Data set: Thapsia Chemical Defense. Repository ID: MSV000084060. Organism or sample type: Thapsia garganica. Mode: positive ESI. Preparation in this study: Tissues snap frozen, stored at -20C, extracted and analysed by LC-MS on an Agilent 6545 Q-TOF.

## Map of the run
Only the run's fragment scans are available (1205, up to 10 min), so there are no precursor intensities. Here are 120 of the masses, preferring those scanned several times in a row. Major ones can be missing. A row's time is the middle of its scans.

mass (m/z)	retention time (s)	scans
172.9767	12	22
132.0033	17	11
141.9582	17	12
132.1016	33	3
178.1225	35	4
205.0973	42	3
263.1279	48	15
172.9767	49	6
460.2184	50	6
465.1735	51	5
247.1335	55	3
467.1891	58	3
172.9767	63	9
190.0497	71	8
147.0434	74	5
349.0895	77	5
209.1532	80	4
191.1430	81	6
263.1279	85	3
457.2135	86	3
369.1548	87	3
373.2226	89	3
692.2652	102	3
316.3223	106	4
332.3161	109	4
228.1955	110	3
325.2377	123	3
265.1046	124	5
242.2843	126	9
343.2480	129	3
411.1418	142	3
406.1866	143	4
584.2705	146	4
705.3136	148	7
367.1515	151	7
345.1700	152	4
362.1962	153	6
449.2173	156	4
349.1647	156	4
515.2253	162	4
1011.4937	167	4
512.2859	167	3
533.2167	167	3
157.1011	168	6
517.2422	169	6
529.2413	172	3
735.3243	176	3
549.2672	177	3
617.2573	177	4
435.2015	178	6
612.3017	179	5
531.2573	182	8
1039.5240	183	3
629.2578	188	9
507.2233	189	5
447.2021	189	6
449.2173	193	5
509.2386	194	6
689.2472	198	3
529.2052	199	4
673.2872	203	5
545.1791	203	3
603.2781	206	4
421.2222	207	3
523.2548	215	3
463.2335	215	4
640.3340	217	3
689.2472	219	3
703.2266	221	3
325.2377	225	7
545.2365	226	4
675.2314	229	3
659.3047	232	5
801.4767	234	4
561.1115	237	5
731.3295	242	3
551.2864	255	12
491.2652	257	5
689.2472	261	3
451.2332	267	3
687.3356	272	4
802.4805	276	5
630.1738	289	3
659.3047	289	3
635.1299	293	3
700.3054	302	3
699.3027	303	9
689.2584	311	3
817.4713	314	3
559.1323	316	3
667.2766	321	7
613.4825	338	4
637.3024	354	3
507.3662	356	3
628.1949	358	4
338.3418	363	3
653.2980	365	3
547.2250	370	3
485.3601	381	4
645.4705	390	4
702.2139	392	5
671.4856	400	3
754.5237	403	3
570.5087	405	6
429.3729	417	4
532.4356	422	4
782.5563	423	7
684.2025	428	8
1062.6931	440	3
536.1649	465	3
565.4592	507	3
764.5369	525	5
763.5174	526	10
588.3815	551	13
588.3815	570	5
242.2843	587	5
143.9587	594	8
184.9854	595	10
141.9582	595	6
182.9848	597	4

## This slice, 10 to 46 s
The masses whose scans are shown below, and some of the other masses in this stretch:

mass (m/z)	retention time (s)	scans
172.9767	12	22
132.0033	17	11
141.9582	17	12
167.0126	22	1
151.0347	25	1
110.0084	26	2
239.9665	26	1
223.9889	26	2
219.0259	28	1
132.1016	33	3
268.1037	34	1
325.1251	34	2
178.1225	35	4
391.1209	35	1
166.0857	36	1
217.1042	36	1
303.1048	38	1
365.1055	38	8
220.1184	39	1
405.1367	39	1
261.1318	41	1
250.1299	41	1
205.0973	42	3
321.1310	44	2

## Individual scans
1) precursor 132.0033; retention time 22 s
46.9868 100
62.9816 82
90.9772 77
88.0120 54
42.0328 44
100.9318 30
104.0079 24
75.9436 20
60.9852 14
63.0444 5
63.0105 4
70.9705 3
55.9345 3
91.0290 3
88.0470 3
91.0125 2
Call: Reads as inorganic or metal-containing ion. Confidence 0.80.

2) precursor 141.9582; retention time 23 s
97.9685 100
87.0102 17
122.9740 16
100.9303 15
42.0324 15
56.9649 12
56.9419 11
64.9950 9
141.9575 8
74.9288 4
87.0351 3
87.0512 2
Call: Reads as inorganic or metal-containing ion. This scan alone may not settle the call. Confidence 0.78.

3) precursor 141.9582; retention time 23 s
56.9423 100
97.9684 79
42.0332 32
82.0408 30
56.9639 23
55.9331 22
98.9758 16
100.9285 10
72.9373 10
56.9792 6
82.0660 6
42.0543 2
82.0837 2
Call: Reads as inorganic or metal-containing ion. Confidence 0.80.

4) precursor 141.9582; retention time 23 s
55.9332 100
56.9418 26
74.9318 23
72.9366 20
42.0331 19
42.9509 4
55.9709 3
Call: Reads as inorganic or metal-containing ion. Confidence 0.80.

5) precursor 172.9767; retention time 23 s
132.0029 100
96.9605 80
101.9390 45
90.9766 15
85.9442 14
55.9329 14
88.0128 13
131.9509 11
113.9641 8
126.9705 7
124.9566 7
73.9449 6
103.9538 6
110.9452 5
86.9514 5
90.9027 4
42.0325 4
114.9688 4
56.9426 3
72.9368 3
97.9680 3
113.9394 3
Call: Reads as inorganic or metal-containing ion. Confidence 0.80.

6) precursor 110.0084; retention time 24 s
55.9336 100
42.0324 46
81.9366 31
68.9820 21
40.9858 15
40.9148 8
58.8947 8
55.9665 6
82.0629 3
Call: Reads as inorganic or metal-containing ion. This scan alone may not settle the call. Confidence 0.77.

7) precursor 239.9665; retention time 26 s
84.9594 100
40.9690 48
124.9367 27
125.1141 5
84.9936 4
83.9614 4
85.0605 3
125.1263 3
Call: Reads as inorganic or metal-containing ion. Confidence 0.80.

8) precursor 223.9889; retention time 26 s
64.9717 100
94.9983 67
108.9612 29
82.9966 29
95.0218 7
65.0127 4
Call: Reads as inorganic or metal-containing ion. This scan alone may not settle the call. Confidence 0.78.

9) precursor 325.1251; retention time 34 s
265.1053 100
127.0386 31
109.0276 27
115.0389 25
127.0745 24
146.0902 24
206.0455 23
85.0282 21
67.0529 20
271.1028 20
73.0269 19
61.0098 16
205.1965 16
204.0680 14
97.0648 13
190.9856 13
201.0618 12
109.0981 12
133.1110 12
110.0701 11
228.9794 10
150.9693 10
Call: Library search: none. Formula: undetermined. Precursor loses C2H4O2 to 265.1053. Fragments with one fitting formula: 115.0389 C5H7O3+, 85.0282 C4H5O2+.

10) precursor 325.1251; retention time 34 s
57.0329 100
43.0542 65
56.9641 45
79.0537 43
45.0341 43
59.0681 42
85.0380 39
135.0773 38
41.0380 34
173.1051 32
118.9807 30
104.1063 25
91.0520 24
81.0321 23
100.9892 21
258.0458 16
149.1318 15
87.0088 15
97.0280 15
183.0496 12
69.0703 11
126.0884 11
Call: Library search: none. Formula: undetermined. Fragments with one fitting formula: 149.1318 C11H17+, 104.1063 C5H14NO+, 87.0088 C3H3O3+, 79.0537 C6H7+, 69.0703 C5H9+, 57.0329 C3H5O+, 45.0341 C2H5O+, 43.0542 C3H7+, 41.0380 C3H5+. Commonly read as 104.1063 (choline), though other structures fit.

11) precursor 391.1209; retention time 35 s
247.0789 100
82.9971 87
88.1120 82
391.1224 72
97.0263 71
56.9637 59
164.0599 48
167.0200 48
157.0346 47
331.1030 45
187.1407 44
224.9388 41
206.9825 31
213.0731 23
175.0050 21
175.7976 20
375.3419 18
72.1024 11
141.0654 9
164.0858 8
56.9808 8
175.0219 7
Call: Best ion formula, uncertain: C14H24NaO11+. Confidence 0.57.
Fragment ions: m/z 97.0263 C3H6NaO2+; m/z 175.0219 C4H8NaO6+; m/z 213.0731 C8H14NaO5+; m/z 247.0789 C8H16NaO7+; m/z 331.1030 C14H19O9+; m/z 391.1224 C14H24NaO11+ precursor

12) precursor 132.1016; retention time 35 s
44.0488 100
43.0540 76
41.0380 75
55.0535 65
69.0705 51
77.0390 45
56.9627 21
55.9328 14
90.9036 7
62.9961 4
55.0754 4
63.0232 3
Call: Tentatively Leucine, CC(C)CC(N)C(=O)O or a related isomer (C6H13NO2, [M+H]+). Confidence 0.67.
Fragment ions: m/z 41.0380 C3H5+; m/z 43.0540 C3H7+; m/z 44.0488 C2H6N+; m/z 55.0535 C4H7+; m/z 69.0705 C5H9+

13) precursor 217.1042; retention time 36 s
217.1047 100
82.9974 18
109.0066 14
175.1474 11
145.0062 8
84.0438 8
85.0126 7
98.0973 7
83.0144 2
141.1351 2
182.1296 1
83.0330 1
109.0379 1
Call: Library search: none. Formula: undetermined. Fragments with one fitting formula: 84.0438 C4H6NO+. Commonly read as 84.0438 (glutamate or glutamine fragment), though other structures fit.

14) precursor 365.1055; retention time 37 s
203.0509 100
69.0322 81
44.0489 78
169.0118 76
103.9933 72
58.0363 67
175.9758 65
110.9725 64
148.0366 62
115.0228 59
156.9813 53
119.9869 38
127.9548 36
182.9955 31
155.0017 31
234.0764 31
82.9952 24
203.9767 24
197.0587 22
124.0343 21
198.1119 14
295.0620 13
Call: Composition C12H22NaO11+; not identified further. This scan alone may not settle the call. Much of the strong signal is not assigned to this ion.

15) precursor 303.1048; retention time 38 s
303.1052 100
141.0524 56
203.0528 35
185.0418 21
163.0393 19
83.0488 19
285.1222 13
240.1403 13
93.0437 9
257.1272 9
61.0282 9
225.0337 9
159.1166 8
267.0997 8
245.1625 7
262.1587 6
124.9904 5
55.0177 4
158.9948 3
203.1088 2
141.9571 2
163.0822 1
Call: Best ion formula, uncertain: C11H20NaO8+. Confidence 0.79.
Fragment ions: m/z 55.0177 C3H3O+; m/z 61.0282 C2H5O2+; m/z 83.0488 C5H7O+; m/z 141.0524 C5H10NaO3+; m/z 163.0393 C9H7O3+; m/z 185.0418 C6H10NaO5+; m/z 203.0528 C6H12NaO6+; m/z 303.1052 C11H20NaO8+ precursor

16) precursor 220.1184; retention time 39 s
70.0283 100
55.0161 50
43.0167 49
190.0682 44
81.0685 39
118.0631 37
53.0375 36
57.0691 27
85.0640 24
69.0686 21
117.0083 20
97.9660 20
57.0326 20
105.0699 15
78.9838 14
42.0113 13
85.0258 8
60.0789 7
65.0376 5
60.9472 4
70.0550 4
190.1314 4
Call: Best ion formula, uncertain: C9H18NO5+. Confidence 0.59.
Fragment ions: m/z 43.0167 C2H3O+; m/z 53.0375 C4H5+; m/z 57.0326 C3H5O+; m/z 57.0691 C4H9+; m/z 65.0376 C5H5+; m/z 69.0686 C5H9+; m/z 70.0283 C3H4NO+; m/z 85.0640 C5H9O+; m/z 105.0699 C8H9+
Possible structures for C9H17NO5 [M+H]+ (probability): pantothenic acid, CC(C)(CO)C(O)C(=O)NCCC(=O)O, p=0.33; something else, p=0.67

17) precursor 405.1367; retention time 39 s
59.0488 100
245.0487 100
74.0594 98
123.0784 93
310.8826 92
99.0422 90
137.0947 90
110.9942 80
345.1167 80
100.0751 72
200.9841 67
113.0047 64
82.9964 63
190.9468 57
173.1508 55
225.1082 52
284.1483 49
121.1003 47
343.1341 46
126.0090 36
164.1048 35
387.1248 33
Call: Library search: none. Formula: undetermined. Precursor loses H2O to 387.1248, C2H4O2 to 345.1167. Fragments with one fitting formula: 74.0594 C3H8NO+, 59.0488 C3H7O+.

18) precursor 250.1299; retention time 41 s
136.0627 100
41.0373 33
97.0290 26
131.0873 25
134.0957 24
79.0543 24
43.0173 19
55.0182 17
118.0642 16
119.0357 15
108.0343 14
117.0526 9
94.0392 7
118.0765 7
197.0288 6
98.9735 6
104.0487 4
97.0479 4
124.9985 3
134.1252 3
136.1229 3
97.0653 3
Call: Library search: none. Formula: undetermined. Fragments with one fitting formula: 134.0957 C9H12N+, 79.0543 C6H7+, 55.0182 C3H3O+, 43.0173 C2H3O+, 41.0373 C3H5+.

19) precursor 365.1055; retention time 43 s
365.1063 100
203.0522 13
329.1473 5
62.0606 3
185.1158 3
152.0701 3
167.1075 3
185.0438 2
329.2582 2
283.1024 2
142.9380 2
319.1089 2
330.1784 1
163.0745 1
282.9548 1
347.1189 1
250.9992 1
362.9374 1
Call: Ion C12H22NaO11+, likely [M+Na]+ of C12H22O11; structure open. Confidence 0.76. Class: Organooxygen compounds.
Fragment ions: m/z 163.0745 C10H11O2+; m/z 167.1075 C10H15O2+; m/z 185.0438 C8H9O5+; m/z 203.0522 C6H12NaO6+; m/z 283.1024 C10H19O9+; m/z 365.1063 C12H22NaO11+ precursor

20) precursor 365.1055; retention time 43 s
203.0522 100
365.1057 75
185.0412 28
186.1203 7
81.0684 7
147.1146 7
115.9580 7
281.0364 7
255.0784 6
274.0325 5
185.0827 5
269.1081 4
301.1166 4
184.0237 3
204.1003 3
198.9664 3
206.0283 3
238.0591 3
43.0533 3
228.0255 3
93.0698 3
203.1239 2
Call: Best ion formula, uncertain: C12H22NaO11+. Confidence 0.86.
Fragment ions: m/z 185.0412 C6H10NaO5+; m/z 203.0522 C6H12NaO6+; m/z 365.1057 C12H22NaO11+ precursor

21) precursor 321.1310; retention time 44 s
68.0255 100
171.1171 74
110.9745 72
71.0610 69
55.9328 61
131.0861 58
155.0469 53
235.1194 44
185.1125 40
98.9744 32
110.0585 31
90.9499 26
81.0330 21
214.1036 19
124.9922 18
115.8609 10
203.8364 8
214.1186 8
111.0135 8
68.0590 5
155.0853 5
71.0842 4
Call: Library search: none. Formula: undetermined. Fragments with one fitting formula: 171.1171 C13H15+, 131.0861 C10H11+, 71.0610 C3H7N2+.

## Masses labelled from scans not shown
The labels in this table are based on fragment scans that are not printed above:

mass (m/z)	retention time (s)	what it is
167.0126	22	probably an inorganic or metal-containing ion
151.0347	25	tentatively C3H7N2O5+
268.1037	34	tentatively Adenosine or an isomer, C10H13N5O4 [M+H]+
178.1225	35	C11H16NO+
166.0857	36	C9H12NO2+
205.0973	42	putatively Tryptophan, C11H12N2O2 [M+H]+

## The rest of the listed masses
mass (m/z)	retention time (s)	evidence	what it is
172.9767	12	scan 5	probably an inorganic or metal-containing ion
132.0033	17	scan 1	probably an inorganic or metal-containing ion
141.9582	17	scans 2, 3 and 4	probably an inorganic or metal-containing ion
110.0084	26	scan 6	probably an inorganic or metal-containing ion
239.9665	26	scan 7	probably an inorganic or metal-containing ion
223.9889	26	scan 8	probably an inorganic or metal-containing ion
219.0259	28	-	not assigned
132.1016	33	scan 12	tentatively Leucine or an isomer, C6H13NO2 [M+H]+
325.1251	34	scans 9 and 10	not assigned
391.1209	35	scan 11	tentatively C14H24NaO11+
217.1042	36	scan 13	not assigned
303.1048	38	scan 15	tentatively C11H20NaO8+
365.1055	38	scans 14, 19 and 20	probably C12H22O11 [M+Na]+
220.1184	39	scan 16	tentatively C9H18NO5+
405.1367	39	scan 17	not assigned
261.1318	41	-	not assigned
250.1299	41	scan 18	not assigned
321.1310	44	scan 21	not assigned